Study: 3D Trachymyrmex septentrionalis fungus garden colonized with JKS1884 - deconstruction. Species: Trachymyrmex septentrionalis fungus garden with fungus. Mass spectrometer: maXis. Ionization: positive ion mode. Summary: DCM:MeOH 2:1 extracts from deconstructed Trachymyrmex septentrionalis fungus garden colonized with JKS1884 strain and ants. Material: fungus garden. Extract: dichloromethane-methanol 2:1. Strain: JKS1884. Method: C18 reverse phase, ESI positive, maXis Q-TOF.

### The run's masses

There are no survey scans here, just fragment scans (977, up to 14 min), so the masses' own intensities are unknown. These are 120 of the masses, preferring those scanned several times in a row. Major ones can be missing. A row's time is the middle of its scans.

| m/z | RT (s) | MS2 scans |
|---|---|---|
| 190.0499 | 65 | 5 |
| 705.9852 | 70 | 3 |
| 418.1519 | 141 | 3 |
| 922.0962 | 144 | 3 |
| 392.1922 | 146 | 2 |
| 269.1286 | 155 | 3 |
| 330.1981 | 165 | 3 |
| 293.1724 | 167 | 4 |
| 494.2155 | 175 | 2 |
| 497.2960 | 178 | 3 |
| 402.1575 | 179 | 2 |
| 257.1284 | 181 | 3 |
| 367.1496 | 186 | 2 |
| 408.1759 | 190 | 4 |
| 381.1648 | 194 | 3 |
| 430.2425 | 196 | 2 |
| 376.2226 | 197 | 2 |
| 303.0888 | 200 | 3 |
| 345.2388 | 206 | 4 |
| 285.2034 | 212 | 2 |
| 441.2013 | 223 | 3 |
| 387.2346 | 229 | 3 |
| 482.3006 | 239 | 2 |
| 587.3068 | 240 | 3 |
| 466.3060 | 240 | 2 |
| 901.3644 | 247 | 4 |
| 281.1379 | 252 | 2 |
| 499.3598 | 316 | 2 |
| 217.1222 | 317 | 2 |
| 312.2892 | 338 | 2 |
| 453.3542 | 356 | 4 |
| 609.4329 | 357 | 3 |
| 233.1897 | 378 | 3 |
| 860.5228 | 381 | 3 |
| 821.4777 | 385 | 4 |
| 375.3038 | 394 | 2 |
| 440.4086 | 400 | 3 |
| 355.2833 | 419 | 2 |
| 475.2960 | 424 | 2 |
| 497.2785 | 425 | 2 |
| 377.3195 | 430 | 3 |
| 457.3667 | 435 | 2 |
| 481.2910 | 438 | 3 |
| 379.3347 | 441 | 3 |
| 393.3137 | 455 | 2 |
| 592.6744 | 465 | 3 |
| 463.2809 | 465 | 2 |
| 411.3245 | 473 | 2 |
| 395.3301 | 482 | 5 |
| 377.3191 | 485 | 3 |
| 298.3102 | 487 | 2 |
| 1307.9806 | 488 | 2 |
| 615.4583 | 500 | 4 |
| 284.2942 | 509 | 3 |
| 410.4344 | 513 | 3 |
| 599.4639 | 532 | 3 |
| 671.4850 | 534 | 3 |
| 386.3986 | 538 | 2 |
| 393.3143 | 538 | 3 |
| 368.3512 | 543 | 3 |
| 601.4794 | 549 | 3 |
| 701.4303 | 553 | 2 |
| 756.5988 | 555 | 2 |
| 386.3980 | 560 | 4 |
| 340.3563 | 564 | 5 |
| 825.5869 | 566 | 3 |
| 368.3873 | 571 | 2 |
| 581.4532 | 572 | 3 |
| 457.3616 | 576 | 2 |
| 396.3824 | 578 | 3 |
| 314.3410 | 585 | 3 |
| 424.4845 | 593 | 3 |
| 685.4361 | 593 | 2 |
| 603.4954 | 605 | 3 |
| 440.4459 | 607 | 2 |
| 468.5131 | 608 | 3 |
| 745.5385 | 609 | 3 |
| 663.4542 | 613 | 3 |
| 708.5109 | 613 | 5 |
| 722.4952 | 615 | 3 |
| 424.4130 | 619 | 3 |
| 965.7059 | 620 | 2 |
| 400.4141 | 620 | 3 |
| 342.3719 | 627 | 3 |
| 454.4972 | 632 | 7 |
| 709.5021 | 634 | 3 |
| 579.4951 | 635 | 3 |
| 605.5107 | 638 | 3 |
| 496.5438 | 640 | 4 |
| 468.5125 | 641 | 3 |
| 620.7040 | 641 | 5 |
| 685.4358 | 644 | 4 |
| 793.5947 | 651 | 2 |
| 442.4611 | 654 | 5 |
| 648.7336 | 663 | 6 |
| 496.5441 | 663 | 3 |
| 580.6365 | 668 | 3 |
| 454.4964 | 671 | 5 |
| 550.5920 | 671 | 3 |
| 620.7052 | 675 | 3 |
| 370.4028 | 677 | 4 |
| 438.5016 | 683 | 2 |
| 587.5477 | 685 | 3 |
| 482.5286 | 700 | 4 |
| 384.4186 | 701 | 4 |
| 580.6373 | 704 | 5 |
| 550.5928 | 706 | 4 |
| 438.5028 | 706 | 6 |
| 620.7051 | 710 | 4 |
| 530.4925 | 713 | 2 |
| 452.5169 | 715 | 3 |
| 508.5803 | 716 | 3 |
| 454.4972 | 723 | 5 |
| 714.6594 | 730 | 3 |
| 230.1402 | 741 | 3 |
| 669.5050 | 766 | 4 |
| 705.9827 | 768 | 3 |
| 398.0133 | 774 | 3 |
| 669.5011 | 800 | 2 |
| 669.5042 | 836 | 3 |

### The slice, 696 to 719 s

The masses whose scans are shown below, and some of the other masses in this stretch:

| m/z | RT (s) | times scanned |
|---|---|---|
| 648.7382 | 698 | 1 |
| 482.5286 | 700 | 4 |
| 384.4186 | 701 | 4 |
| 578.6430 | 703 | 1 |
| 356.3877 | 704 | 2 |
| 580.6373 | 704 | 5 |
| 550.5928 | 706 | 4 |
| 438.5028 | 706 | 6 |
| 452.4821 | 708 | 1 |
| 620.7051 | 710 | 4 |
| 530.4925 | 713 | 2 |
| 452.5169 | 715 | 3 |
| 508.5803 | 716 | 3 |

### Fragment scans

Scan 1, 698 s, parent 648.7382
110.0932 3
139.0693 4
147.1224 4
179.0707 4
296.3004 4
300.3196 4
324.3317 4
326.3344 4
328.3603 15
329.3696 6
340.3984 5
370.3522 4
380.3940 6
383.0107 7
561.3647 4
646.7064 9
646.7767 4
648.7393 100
Best ion formula, uncertain: C45H94N+. A better scan would help confirm this.

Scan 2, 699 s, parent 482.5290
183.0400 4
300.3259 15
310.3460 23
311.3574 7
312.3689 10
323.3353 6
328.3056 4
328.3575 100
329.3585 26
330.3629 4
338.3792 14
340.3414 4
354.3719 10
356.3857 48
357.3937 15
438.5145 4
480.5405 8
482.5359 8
Ion formula C32H68NO+; adduct and structure open. A better scan would help confirm this. (p = 0.93).
Peak formulas, by exact mass: 300.3259 = C19H42NO+ (loss of C13H26); 310.3460 = C21H44N+ (loss of C11H24O); 328.3575 = C21H46NO+ (loss of C11H22); 338.3792 = C23H48N+ (loss of C9H20O); 354.3719 = C23H48NO+ (loss of C9H20); 482.5359 = C32H68NO+ (precursor)

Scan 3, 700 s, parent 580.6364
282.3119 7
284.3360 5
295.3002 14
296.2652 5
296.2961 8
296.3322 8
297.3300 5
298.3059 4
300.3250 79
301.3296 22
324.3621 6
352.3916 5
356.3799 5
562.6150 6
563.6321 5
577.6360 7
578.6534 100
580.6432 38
Best ion formula, uncertain: C39H82NO+. A better scan would help confirm this.

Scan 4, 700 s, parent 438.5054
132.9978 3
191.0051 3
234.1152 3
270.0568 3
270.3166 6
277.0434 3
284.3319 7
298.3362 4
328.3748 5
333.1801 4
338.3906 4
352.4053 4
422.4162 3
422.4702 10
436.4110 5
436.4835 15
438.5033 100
Best ion formula, uncertain: C30H64N+. A better scan would help confirm this.

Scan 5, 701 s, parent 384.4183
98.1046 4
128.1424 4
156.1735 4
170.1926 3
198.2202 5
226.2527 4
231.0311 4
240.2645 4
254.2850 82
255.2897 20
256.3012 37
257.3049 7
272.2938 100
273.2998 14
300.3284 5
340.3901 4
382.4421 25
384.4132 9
Best ion formula, uncertain: C25H54NO+. (p = 0.57).
Peak formulas, by exact mass: 226.2527 = C15H32N+ (loss of C10H22O); 254.2850 = C17H36N+ (loss of C8H18O); 256.3012 = C17H38N+ (loss of C8H16O); 272.2938 = C17H38NO+ (loss of C8H16)

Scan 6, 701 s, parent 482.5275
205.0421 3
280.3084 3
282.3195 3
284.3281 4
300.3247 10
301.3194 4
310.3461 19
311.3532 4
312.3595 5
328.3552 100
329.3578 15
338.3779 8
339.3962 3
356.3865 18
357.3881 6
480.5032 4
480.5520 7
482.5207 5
Ion formula C32H68NO+; adduct and structure open. A better scan would help confirm this.

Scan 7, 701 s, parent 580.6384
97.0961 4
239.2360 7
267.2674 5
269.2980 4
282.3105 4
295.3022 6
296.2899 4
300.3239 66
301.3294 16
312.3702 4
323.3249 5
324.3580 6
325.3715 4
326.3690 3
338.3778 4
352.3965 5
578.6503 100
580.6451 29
Best ion formula, uncertain: C39H82NO+. A better scan would help confirm this.

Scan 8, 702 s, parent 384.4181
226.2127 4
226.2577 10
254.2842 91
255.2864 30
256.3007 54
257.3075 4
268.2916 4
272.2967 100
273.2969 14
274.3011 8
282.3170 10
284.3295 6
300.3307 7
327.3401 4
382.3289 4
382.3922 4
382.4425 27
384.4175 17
Best ion formula, uncertain: C25H54NO+. (p = 0.57).
Peak formulas, by exact mass: 254.2842 = C17H36N+ (loss of C8H18O); 256.3007 = C17H38N+ (loss of C8H16O); 272.2967 = C17H38NO+ (loss of C8H16); 282.3170 = C19H40N+ (loss of C6H14O); 384.4175 = C25H54NO+ (precursor)

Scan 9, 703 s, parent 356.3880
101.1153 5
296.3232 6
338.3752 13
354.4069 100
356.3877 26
Best ion formula, uncertain: C23H50NO+. Some main peaks are unassigned, so the spectrum may be mixed.

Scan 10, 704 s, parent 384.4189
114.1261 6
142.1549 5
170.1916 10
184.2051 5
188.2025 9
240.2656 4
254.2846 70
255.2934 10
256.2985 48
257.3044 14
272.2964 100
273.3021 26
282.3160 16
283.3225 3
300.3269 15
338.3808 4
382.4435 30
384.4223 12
Best ion formula, uncertain: C25H54NO+. (p = 0.57).
Peak formulas, by exact mass: 254.2846 = C17H36N+ (loss of C8H18O); 272.2964 = C17H38NO+ (loss of C8H16); 282.3160 = C19H40N+ (loss of C6H14O); 300.3269 = C19H42NO+ (loss of C6H12); 384.4223 = C25H54NO+ (precursor)

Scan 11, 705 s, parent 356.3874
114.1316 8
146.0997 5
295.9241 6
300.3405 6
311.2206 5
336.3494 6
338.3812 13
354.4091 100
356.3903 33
Best ion formula, uncertain: C23H50NO+. A better scan would help confirm this.

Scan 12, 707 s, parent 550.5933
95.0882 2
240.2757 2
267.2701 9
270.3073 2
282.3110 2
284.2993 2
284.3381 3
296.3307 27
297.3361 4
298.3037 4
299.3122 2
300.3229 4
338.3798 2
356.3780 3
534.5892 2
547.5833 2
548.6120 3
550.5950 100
Best ion formula, uncertain: C37H76NO+. A better scan would help confirm this. (p = 0.80).
Peak formulas, by exact mass: 267.2701 = C18H35O+; 296.3307 = C20H42N+; 338.3798 = C23H48N+; 550.5950 = C37H76NO+ (precursor)

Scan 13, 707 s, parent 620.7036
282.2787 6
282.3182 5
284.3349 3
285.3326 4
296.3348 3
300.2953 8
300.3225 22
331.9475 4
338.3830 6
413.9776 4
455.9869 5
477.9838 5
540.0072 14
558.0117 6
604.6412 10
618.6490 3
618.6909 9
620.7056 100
Likely inorganic or metal-containing ion. A better scan would help confirm this. (p = 0.74)

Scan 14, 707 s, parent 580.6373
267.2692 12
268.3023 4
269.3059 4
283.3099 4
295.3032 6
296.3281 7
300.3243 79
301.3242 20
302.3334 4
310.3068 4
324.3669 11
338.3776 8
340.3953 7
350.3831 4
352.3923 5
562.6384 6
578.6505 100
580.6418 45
Best ion formula, uncertain: C39H82NO+. A better scan would help confirm this.

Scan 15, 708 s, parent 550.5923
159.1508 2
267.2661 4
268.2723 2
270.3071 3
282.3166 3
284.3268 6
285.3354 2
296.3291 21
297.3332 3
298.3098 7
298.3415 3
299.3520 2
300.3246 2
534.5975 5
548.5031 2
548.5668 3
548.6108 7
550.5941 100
Best ion formula, uncertain: C37H76NO+. A better scan would help confirm this.

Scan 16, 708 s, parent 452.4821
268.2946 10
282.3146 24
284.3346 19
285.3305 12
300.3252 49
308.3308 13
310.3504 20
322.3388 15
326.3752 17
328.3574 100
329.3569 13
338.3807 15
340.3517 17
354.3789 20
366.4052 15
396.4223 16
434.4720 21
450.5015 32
Best ion formula, uncertain: C30H62NO+. (p = 0.84).
Peak formulas, by exact mass: 282.3146 = C19H40N+ (loss of C11H22O); 300.3252 = C19H42NO+ (loss of C11H20); 308.3308 = C21H42N+ (loss of C9H20O); 328.3574 = C21H46NO+ (loss of C9H16); 338.3807 = C23H48N+ (loss of C7H14O); 396.4223 = C26H54NO+ (loss of C4H8); 434.4720 = C30H60N+ (loss of H2O)

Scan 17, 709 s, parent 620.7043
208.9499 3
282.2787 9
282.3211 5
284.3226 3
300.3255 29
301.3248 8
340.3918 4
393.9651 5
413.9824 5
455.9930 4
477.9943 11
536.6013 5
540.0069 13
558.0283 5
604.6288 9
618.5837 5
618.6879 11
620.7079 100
Likely inorganic or metal-containing ion. A better scan would help confirm this. (p = 0.78)

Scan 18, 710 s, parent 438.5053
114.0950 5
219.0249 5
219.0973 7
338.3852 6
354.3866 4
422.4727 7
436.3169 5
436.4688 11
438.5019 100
Best ion formula, uncertain: C30H64N+. A better scan would help confirm this.

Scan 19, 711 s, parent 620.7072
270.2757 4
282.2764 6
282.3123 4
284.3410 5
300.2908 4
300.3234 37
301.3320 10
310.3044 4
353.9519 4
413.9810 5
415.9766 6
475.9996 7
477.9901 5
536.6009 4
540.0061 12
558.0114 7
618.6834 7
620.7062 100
Likely inorganic or metal-containing ion. A better scan would help confirm this. (p = 0.78)

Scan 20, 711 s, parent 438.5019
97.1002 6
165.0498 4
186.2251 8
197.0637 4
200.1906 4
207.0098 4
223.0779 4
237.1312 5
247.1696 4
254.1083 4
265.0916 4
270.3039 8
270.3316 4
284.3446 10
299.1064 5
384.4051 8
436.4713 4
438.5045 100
Best ion formula, uncertain: C30H64N+. A better scan would help confirm this.

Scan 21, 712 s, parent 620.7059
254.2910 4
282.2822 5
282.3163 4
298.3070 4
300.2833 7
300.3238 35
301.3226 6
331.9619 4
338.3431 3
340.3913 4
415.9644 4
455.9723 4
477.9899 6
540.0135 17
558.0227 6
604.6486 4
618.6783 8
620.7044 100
Likely inorganic or metal-containing ion. A better scan would help confirm this. (p = 0.78)

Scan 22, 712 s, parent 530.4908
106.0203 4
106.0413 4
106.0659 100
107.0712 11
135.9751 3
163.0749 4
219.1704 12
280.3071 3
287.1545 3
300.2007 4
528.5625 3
Tentative formulas, best first: C35H64NO2+, score 0.54. The first would be C35H63NO2 as [M+H]+. Small ions: 106.0659 C7H8N+.

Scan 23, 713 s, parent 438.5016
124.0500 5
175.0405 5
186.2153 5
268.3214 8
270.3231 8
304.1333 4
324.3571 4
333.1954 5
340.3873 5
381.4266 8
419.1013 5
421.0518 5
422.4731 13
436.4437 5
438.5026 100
Best ion formula, uncertain: C30H64N+. A better scan would help confirm this.

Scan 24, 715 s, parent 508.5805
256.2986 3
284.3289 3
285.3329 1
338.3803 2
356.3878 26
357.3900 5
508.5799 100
Best ion formula, uncertain: C35H74N+. A better scan would help confirm this.

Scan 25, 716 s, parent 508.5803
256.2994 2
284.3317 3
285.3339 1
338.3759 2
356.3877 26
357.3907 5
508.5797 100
Best ion formula, uncertain: C35H74N+. A better scan would help confirm this.

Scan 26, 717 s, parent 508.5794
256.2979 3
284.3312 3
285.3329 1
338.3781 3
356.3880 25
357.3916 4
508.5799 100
Best ion formula, uncertain: C35H74N+. A better scan would help confirm this.

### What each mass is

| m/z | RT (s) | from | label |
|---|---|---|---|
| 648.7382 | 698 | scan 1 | tentatively C45H94N+ |
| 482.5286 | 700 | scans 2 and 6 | probably C32H68NO+ |
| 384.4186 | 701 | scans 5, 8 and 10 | tentatively C25H54NO+ |
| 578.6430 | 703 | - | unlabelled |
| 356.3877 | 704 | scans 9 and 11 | tentatively C23H50NO+ (the spectrum may be mixed) |
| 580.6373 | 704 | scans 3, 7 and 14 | tentatively C39H82NO+ |
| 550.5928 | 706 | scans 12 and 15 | tentatively C37H76NO+ |
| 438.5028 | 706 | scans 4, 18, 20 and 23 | tentatively C30H64N+ |
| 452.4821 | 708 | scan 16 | tentatively C30H62NO+ |
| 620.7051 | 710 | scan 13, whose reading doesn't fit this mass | unlabelled |
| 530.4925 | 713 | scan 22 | unlabelled |
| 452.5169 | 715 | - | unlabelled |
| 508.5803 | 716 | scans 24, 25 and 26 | tentatively C35H74N+ |